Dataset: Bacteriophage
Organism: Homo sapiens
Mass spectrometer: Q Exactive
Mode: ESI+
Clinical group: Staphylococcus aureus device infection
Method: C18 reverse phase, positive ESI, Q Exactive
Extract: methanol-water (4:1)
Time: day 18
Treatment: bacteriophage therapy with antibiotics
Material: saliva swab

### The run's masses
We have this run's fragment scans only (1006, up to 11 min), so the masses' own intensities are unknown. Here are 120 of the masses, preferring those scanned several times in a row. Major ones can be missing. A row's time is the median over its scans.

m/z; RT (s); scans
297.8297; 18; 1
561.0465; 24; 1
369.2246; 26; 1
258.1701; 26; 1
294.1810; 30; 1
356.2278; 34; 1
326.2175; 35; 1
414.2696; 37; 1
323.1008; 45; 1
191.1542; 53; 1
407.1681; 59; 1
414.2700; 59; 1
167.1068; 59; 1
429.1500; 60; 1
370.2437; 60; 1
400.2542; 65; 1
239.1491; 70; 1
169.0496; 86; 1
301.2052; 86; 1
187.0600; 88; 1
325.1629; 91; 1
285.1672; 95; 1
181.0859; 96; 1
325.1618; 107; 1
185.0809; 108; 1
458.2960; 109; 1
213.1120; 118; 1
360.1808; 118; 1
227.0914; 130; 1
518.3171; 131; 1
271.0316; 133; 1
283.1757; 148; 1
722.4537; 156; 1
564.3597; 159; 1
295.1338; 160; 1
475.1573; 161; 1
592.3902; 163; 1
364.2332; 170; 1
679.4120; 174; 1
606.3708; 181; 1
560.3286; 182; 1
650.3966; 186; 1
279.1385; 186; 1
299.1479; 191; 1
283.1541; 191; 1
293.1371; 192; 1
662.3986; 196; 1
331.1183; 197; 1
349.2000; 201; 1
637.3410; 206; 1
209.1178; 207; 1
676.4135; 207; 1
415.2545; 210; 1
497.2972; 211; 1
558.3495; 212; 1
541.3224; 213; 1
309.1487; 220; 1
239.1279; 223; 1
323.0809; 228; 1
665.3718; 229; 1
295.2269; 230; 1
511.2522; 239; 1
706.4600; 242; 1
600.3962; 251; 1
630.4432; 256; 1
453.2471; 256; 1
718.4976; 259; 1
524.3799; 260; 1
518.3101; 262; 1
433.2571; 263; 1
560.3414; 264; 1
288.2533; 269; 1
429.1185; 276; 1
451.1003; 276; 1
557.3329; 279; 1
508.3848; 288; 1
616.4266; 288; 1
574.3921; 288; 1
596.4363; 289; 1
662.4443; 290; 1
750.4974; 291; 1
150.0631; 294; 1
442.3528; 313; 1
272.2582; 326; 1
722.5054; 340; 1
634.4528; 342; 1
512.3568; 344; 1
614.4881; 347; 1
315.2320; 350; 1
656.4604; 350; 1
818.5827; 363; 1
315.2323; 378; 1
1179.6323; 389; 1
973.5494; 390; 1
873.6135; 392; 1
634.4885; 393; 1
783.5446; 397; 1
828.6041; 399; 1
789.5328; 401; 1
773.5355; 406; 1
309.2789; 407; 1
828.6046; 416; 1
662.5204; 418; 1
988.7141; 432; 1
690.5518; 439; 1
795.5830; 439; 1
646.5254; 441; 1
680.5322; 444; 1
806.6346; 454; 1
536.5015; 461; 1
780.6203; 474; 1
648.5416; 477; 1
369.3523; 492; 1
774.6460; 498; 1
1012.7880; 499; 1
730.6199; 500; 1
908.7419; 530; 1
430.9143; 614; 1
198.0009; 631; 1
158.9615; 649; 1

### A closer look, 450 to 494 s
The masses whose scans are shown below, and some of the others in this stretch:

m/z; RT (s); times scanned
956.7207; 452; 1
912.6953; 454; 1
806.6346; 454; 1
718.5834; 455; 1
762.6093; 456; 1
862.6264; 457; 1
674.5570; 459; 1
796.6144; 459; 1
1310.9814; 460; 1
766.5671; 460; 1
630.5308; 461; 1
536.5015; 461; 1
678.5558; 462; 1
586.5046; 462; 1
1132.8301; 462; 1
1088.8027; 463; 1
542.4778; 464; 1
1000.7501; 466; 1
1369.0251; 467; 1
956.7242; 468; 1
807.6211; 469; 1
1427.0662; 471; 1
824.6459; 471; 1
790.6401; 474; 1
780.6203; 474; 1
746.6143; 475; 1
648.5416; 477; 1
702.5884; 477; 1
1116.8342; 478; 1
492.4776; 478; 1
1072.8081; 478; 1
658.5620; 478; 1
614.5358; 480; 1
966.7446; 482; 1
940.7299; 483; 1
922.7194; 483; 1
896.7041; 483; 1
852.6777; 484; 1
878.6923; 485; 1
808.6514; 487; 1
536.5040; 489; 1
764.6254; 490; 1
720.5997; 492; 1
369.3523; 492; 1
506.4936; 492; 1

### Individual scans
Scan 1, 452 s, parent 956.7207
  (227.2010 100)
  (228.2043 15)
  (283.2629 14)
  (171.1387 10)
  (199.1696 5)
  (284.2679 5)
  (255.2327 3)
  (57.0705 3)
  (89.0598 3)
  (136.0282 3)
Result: Likely formula C50H98O15 ([M+NH4]+, ion C50H102NO15+). Class: Glycerolipids.
Peak formulas, by exact mass: 171.1387 C10H19O2+; 199.1696 C12H23O2+; 227.2010 C14H27O2+; 283.2629 C18H35O2+
Structure candidates for C50H98O15 [M+NH4]+, most likely first: CCCCCCCCCCCCCC(=O)OCCOCCOCCOCCOCCOCCOCCOCCOCCOCCOCCOCCOC(=O)CCCCCCCCCCC (in silico) (0.22); other (0.78)

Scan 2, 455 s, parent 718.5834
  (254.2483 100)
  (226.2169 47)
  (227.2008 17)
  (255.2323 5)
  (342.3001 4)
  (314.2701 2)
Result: Likely the lipid HexCer 34:0;O3 (C40H79NO9, [M+H]+).
Peak formulas, by exact mass: 226.2169 C14H28NO+; 227.2008 C14H27O2+; 254.2483 C16H32NO+; 255.2323 C16H31O2+; 342.3001 C20H40NO3+

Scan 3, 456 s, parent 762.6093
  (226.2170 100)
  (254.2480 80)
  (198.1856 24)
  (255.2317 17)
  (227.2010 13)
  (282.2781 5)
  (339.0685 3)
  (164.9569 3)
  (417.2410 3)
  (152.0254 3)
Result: Likely the lipid HexCer 36:0;O4 (C42H83NO10, [M+H]+).
Peak formulas, by exact mass: 198.1856 C12H24NO+; 226.2170 C14H28NO+; 227.2010 C14H27O2+; 254.2480 C16H32NO+; 255.2317 C16H31O2+

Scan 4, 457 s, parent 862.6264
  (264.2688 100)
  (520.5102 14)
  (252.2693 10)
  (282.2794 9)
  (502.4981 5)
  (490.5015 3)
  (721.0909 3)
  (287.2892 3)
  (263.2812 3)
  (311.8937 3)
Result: C46H87NO13, [M+H]+: Hex2Cer 18:1;O2/16:0 or an isomer (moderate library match). (dihexosylceramide).
Peak formulas, by exact mass: 252.2693 C17H34N+; 264.2688 C18H34N+; 282.2794 C18H36NO+; 502.4981 C34H64NO+; 520.5102 C34H66NO2+

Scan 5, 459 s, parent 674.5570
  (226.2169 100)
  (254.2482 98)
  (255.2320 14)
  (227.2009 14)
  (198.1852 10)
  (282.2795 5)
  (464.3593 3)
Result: The ion is best explained as C38H76NO8+.
Peak formulas, by exact mass: 198.1852 C12H24NO+; 226.2169 C14H28NO+; 227.2009 C14H27O2+; 254.2482 C16H32NO+; 255.2320 C16H31O2+; 282.2795 C18H36NO+

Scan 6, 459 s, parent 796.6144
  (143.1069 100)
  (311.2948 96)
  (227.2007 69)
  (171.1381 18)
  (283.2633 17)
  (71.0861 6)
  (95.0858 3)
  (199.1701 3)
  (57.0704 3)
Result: Ion formula probably C42H86NO12+.
Peak formulas, by exact mass: 71.0861 C5H11+; 143.1069 C8H15O2+; 171.1381 C10H19O2+; 227.2007 C14H27O2+; 283.2633 C18H35O2+; 311.2948 C20H39O2+
Structure candidates for C42H82O12 [M+NH4]+, most likely first: CCCCCCCCCCCC(=O)OCCOCCOCCOCCOCCOCCOCCOCCOCCOC(=O)CCCCCCCCCCC (0.10); other (0.90)

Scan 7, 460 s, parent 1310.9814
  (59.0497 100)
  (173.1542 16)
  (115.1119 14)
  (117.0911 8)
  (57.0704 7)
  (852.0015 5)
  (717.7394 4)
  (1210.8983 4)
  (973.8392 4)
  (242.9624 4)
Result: Low-mass fragments fit 173.1542 C10H21O2+, 117.0911 C6H13O2+, 115.1119 C7H15O+, 59.0497 C3H7O+, 57.0704 C4H9+.

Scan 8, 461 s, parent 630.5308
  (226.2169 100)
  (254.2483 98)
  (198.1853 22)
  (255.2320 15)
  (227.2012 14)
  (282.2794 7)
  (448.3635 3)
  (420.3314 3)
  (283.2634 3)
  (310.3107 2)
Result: Precursor ion composition C36H72NO7+; no structure assigned.
Peak formulas, by exact mass: 198.1853 C12H24NO+; 226.2169 C14H28NO+; 227.2012 C14H27O2+; 254.2483 C16H32NO+; 255.2320 C16H31O2+; 282.2794 C18H36NO+

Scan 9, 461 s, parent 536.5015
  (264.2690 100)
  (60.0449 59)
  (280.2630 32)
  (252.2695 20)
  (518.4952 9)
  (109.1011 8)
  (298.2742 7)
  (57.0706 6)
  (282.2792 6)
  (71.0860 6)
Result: Fragments are those of a ceramide. Mass fits Cer 18:1;O2/16:1, C34H65NO3, as [M+H]+.
Peak formulas, by exact mass: 57.0706 C4H9+; 60.0449 C2H6NO+; 71.0860 C5H11+; 109.1011 C8H13+; 252.2695 C17H34N+; 264.2690 C18H34N+; 280.2630 C18H34NO+; 282.2792 C18H36NO+; 298.2742 C18H36NO2+; 518.4952 C34H64NO2+ (H2O lost)

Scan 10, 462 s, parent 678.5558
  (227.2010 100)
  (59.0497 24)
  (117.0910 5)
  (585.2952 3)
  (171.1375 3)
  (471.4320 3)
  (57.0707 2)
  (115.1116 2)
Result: Formula candidates: C36H77N3O6P+ 0.11. Low-mass fragments fit 117.0910 C6H13O2+, 59.0497 C3H7O+.

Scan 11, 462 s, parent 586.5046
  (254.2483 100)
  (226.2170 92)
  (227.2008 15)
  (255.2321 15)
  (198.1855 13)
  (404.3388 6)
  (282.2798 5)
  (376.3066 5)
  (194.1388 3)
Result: The ion is C34H68NO6+.
Peak formulas, by exact mass: 198.1855 C12H24NO+; 226.2170 C14H28NO+; 227.2008 C14H27O2+; 254.2483 C16H32NO+; 255.2321 C16H31O2+; 282.2798 C18H36NO+; 376.3066 C20H42NO5+; 404.3388 C22H46NO5+

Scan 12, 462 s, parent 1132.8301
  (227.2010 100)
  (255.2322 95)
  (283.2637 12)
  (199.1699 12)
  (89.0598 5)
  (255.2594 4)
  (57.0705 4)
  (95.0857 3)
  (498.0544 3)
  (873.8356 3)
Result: Ion formula probably C58H118NO19+.
Peak formulas, by exact mass: 57.0705 C4H9+; 89.0598 C4H9O2+; 199.1699 C12H23O2+; 227.2010 C14H27O2+; 255.2322 C16H31O2+; 283.2637 C18H35O2+
Structure candidates for C58H114O19 [M+NH4]+, most likely first: CCCCCCCCCCCCCC(=O)OCCOCCOCCOCCOCCOCCOCCOCCOCCOCCOCCOCCOCCOCCOCCOCCOC(=O)CCCCCCCCCCC (in silico) (0.16); other (0.84)

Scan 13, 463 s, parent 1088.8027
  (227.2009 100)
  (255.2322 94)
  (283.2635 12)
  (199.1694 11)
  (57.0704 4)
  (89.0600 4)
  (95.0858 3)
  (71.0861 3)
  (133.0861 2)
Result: Ion formula probably C56H114NO18+.
Peak formulas, by exact mass: 57.0704 C4H9+; 89.0600 C4H9O2+; 199.1694 C12H23O2+; 227.2009 C14H27O2+; 255.2322 C16H31O2+; 283.2635 C18H35O2+
Structure candidates for C56H110O18 [M+NH4]+, most likely first: CCCCCCCCCCCCCC(=O)OCCOCCOCCOCCOCCOCCOCCOCCOCCOCCOCCOCCOCCOCCOCCOC(=O)CCCCCCCCCCC (in silico) (0.18); other (0.82)

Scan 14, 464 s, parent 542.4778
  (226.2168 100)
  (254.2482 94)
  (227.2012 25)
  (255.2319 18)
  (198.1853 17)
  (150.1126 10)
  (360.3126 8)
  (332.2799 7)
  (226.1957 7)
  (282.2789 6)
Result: The ion is C32H64NO5+.
Peak formulas, by exact mass: 150.1126 C6H16NO3+; 198.1853 C12H24NO+; 226.2168 C14H28NO+; 227.2012 C14H27O2+; 254.2482 C16H32NO+; 255.2319 C16H31O2+; 282.2789 C18H36NO+; 332.2799 C18H38NO4+; 360.3126 C20H42NO4+

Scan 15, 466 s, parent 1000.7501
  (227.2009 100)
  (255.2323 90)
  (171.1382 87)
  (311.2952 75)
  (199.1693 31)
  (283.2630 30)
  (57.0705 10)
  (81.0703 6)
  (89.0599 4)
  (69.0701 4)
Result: Low-mass fragments fit 171.1382 C10H19O2+, 81.0703 C6H9+.

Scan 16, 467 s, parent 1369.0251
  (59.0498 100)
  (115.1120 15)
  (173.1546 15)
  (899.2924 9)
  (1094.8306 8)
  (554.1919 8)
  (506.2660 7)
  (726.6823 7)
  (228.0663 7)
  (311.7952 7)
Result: Low-mass fragments fit 115.1120 C7H15O+, 59.0498 C3H7O+.

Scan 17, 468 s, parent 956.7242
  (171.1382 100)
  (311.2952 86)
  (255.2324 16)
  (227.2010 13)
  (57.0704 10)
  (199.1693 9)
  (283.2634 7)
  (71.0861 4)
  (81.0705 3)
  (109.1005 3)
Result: Low-mass fragments fit 171.1382 C10H19O2+, 57.0704 C4H9+.

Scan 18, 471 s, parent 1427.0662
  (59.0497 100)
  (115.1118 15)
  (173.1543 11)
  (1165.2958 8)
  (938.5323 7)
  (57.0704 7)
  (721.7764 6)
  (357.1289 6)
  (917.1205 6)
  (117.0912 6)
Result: Low-mass fragments fit 173.1543 C10H21O2+, 117.0912 C6H13O2+, 115.1118 C7H15O+, 59.0497 C3H7O+, 57.0704 C4H9+.

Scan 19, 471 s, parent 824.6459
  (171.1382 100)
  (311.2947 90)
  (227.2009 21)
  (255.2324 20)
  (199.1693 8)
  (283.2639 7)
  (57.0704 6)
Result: Low-mass fragments fit 171.1382 C10H19O2+, 57.0704 C4H9+.

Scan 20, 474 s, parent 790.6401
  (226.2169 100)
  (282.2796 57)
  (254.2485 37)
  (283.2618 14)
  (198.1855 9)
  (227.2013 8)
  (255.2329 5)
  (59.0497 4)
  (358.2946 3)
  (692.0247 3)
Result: Likely formula C44H87NO10 ([M+H]+, ion C44H88NO10+).
Peak formulas, by exact mass: 59.0497 C3H7O+; 198.1855 C12H24NO+; 226.2169 C14H28NO+; 227.2013 C14H27O2+; 254.2485 C16H32NO+; 255.2329 C16H31O2+; 282.2796 C18H36NO+

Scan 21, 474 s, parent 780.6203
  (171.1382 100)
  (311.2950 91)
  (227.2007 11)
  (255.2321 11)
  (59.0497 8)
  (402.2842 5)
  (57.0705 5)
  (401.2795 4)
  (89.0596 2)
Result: Likely CCCCCCCCCCCCCCCCCC(=O)OCCOCCOCCOCCOCCOCCOCCOCCOC(=O)CCCCCCC or a close isomer (C42H82O11, [M+NH4]+). Class: Glycerolipids.
Peak formulas, by exact mass: 57.0705 C4H9+; 59.0497 C3H7O+; 171.1382 C10H19O2+; 227.2007 C14H27O2+; 255.2321 C16H31O2+; 311.2950 C20H39O2+; 402.2842 C21H40NO6+

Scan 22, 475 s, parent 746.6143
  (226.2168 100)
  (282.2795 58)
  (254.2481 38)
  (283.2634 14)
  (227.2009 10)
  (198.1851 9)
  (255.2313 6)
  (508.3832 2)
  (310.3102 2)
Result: Likely the lipid HexCer 36:0;O3 (C42H83NO9, [M+H]+).
Peak formulas, by exact mass: 198.1851 C12H24NO+; 226.2168 C14H28NO+; 227.2009 C14H27O2+; 254.2481 C16H32NO+; 255.2313 C16H31O2+; 282.2795 C18H36NO+; 283.2634 C18H35O2+

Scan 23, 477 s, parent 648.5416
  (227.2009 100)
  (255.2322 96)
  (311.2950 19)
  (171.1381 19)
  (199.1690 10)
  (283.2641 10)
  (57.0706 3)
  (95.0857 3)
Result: The ion is best explained as C36H74NO8+.
Peak formulas, by exact mass: 171.1381 C10H19O2+; 199.1690 C12H23O2+; 227.2009 C14H27O2+; 255.2322 C16H31O2+; 283.2641 C18H35O2+; 311.2950 C20H39O2+

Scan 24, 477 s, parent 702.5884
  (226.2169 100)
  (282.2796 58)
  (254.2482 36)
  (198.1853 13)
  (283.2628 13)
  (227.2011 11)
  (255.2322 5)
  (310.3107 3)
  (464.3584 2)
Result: Ion C40H80NO8+; neutral C40H79NO8, RDBE 2; structure open.
Peak formulas, by exact mass: 198.1853 C12H24NO+; 226.2169 C14H28NO+; 227.2011 C14H27O2+; 254.2482 C16H32NO+; 255.2322 C16H31O2+; 282.2796 C18H36NO+; 283.2628 C18H35O2+

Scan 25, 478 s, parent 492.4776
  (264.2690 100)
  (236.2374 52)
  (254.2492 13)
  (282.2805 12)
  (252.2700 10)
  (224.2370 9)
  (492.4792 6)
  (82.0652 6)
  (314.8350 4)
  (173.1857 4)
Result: Lipid: Cer 32:1;O2 (C32H63NO3, [M+H-H2O]+).
Peak formulas, by exact mass: 82.0652 C5H8N+; 224.2370 C15H30N+; 236.2374 C16H30N+; 254.2492 C16H32NO+; 264.2690 C18H34N+; 282.2805 C18H36NO+; 492.4792 precursor

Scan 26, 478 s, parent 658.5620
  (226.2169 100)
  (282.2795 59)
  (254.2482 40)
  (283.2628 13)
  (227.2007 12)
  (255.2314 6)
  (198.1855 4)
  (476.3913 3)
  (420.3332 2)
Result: Formula candidates: C38H76NO7+ 0.89. Under C38H76NO7+: fragment formulas: 283.2628 C18H35O2+, 282.2795 C18H36NO+, 255.2314 C16H31O2+, 254.2482 C16H32NO+, 227.2007 C14H27O2+, 226.2169 C14H28NO+, 198.1855 C12H24NO+.

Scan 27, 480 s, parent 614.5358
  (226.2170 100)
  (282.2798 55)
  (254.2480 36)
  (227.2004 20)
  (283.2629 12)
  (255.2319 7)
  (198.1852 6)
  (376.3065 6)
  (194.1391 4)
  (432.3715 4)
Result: The ion is best explained as C36H72NO6+.
Peak formulas, by exact mass: 198.1852 C12H24NO+; 226.2170 C14H28NO+; 227.2004 C14H27O2+; 254.2480 C16H32NO+; 255.2319 C16H31O2+; 282.2798 C18H36NO+; 283.2629 C18H35O2+; 376.3065 C20H42NO5+

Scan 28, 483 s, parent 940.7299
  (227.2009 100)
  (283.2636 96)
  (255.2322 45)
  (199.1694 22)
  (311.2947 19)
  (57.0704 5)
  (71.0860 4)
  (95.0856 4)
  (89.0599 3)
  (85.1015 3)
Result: Tentatively CCCCCCCCCCCCCCCC(=O)OCCOCCOCCOCCOCCOCCOCCOCCOCCOCCOCCOC(=O)CCCCCCCCCCC or a related isomer (C50H98O14, [M+NH4]+). Class: Glycerolipids.
Peak formulas, by exact mass: 57.0704 C4H9+; 199.1694 C12H23O2+; 227.2009 C14H27O2+; 255.2322 C16H31O2+; 283.2636 C18H35O2+; 311.2947 C20H39O2+

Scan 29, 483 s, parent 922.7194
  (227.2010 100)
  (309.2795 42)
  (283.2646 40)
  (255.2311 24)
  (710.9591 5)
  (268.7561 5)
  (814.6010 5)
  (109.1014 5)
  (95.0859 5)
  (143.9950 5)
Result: The ion is C50H100NO13+. Another ion of the same compound would help confirm this.
Peak formulas, by exact mass: 95.0859 C7H11+; 109.1014 C8H13+; 227.2010 C14H27O2+; 283.2646 C18H35O2+; 309.2795 C20H37O2+

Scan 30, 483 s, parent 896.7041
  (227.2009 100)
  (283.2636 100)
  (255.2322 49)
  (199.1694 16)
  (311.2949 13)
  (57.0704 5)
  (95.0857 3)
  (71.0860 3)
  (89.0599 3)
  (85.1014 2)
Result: Tentatively CCCCCCCCCCCCCCCC(=O)OCCOCCOCCOCCOCCOCCOCCOCCOCCOCCOC(=O)CCCCCCCCCCC or a related isomer (C48H94O13, [M+NH4]+). Class: Glycerolipids.
Peak formulas, by exact mass: 57.0704 C4H9+; 199.1694 C12H23O2+; 227.2009 C14H27O2+; 255.2322 C16H31O2+; 283.2636 C18H35O2+; 311.2949 C20H39O2+

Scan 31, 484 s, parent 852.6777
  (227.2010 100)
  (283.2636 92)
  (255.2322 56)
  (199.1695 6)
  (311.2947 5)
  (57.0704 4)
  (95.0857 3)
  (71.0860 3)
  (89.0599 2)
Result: Likely formula C46H90O12 ([M+NH4]+, ion C46H94NO12+). Class: Glycerolipids.
Peak formulas, by exact mass: 199.1695 C12H23O2+; 227.2010 C14H27O2+; 255.2322 C16H31O2+; 283.2636 C18H35O2+; 311.2947 C20H39O2+
Structure candidates for C46H90O12 [M+NH4]+, most likely first: CCCCCCCCCCCCCCCC(=O)OCCOCCOCCOCCOCCOCCOCCOCCOCCOC(=O)CCCCCCCCCCC (0.48); CCCCCCCCCCCCCC(=O)OCCOCCOCCOCCOCCOCCOCCOCCOCCOC(=O)CCCCCCCCCCCCC (in silico) (0.06); other (0.46)

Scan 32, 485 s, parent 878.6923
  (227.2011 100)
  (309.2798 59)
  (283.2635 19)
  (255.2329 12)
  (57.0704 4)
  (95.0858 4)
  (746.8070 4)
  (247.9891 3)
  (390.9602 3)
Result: Likely formula C48H92O12 ([M+NH4]+, ion C48H96NO12+).
Peak formulas, by exact mass: 57.0704 C4H9+; 95.0858 C7H11+; 227.2011 C14H27O2+; 255.2329 C16H31O2+; 283.2635 C18H35O2+; 309.2798 C20H37O2+
Structure candidates for C48H92O12 [M+NH4]+, most likely first: CCCCCCCCC=CCCCCCCCC(=O)OCCOCCOCCOCCOCCOCCOCCOCCOCCOC(=O)CCCCCCCCCCC (in silico) (0.21); other (0.79)

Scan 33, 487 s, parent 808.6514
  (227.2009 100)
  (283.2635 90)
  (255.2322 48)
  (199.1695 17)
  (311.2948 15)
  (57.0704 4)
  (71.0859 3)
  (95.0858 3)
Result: Tentatively CCCCCCCCCCCCCCCC(=O)OCCOCCOCCOCCOCCOCCOCCOCCOC(=O)CCCCCCCCCCC or a related isomer (C44H86O11, [M+NH4]+). Class: Glycerolipids.
Peak formulas, by exact mass: 57.0704 C4H9+; 199.1695 C12H23O2+; 227.2009 C14H27O2+; 255.2322 C16H31O2+; 283.2635 C18H35O2+; 311.2948 C20H39O2+

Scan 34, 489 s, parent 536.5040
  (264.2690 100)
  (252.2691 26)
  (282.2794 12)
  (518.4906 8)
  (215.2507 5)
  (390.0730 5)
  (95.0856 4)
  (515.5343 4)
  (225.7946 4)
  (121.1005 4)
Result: [M+H]+ of Cer 18:1;O2/16:1, C34H65NO3 (rule-based lipid annotation).
Peak formulas, by exact mass: 95.0856 C7H11+; 252.2691 C17H34N+; 264.2690 C18H34N+; 282.2794 C18H36NO+

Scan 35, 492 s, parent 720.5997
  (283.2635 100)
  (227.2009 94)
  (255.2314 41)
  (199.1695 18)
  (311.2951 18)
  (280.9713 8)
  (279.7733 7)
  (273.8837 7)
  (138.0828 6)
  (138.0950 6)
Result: Likely CCCCCCCCCCCCCCCC(=O)OCCOCCOCCOCCOCCOCCOC(=O)CCCCCCCCCCC or a close isomer (C40H78O9, [M+NH4]+).
Peak formulas, by exact mass: 199.1695 C12H23O2+; 227.2009 C14H27O2+; 255.2314 C16H31O2+; 283.2635 C18H35O2+; 311.2951 C20H39O2+

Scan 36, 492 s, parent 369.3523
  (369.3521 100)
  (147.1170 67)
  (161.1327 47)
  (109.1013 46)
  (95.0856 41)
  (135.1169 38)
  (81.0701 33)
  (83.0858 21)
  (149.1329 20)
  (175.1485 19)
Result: The ion is C27H45+. Class: Steroids and steroid derivatives.
Peak formulas, by exact mass: 81.0701 C6H9+; 83.0858 C6H11+; 95.0856 C7H11+; 109.1013 C8H13+; 135.1169 C10H15+; 147.1170 C11H15+; 149.1329 C11H17+; 161.1327 C12H17+; 175.1485 C13H19+; 369.3521 precursor

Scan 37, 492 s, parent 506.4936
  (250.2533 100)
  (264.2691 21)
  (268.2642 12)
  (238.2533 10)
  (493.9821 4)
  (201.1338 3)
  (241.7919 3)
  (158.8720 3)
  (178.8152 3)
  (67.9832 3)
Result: Likely formula C33H65NO3 ([M+H-H2O]+, ion C33H64NO2+). Class: Sphingolipids.
Peak formulas, by exact mass: 238.2533 C16H32N+; 250.2533 C17H32N+; 264.2691 C18H34N+; 268.2642 C17H34NO+

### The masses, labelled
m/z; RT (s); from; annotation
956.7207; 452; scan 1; probably C50H98O15 [M+NH4]+
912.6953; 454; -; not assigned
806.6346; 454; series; likely a PEG-type polymer or detergent, in a series with steps of C2H4O
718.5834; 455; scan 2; likely HexCer 34:0;O3, C40H79NO9 [M+H]+, though it lies in a PEG-type series
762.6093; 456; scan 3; likely HexCer 36:0;O4, C42H83NO10 [M+H]+, though it lies in a PEG-type series
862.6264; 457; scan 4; tentatively Hex2Cer 18:1;O2/16:0 or an isomer, C46H87NO13 [M+H]+
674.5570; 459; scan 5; C38H76NO8+, in a PEG-type series, so probably a contaminant
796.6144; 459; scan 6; tentatively C42H86NO12+
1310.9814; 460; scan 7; not assigned
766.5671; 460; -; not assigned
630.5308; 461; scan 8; C36H72NO7+, in a PEG-type series, so probably a contaminant
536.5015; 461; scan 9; Cer 18:1;O2/16:1, C34H65NO3 [M+H]+
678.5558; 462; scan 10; not assigned
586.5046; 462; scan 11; C34H68NO6+, in a PEG-type series, so probably a contaminant
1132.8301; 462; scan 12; tentatively C58H118NO19+
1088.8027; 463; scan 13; tentatively C56H114NO18+
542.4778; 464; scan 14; C32H64NO5+, in a PEG-type series, so probably a contaminant
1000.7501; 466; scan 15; not assigned
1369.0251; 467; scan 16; not assigned
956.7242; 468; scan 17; not assigned
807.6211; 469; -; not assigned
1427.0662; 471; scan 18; not assigned
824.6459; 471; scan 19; not assigned
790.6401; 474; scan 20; probably C44H87NO10 [M+H]+
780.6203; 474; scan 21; likely CCCCCCCCCCCCCCCCCC(=O)OCCOCCOCCOCCOCCOCCOCCOCCOC(=O)CCCCCCC or an isomer, C42H82O11 [M+NH4]+, usually a lab contaminant
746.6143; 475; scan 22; likely HexCer 36:0;O3, C42H83NO9 [M+H]+
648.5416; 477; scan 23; C36H74NO8+
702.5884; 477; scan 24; C40H80NO8+
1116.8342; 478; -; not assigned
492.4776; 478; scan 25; Cer 32:1;O2, C32H63NO3 [M+H-H2O]+
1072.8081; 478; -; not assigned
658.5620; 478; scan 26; not assigned
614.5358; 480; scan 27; C36H72NO6+
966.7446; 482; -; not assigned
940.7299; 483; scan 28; tentatively CCCCCCCCCCCCCCCC(=O)OCCOCCOCCOCCOCCOCCOCCOCCOCCOCCOCCOC(=O)CCCCCCCCCCC or an isomer, C50H98O14 [M+NH4]+, usually a lab contaminant
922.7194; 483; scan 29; probably C50H100NO13+
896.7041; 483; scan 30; tentatively CCCCCCCCCCCCCCCC(=O)OCCOCCOCCOCCOCCOCCOCCOCCOCCOCCOC(=O)CCCCCCCCCCC or an isomer, C48H94O13 [M+NH4]+, usually a lab contaminant
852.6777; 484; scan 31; probably C46H90O12 [M+NH4]+
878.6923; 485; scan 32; probably C48H92O12 [M+NH4]+
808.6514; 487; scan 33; tentatively CCCCCCCCCCCCCCCC(=O)OCCOCCOCCOCCOCCOCCOCCOCCOC(=O)CCCCCCCCCCC or an isomer, C44H86O11 [M+NH4]+, usually a lab contaminant
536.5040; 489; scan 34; Cer 18:1;O2/16:1, C34H65NO3 [M+H]+
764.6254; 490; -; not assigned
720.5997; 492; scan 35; likely CCCCCCCCCCCCCCCC(=O)OCCOCCOCCOCCOCCOCCOC(=O)CCCCCCCCCCC or an isomer, C40H78O9 [M+NH4]+, usually a lab contaminant
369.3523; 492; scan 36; C27H45+
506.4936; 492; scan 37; probably C33H65NO3 [M+H-H2O]+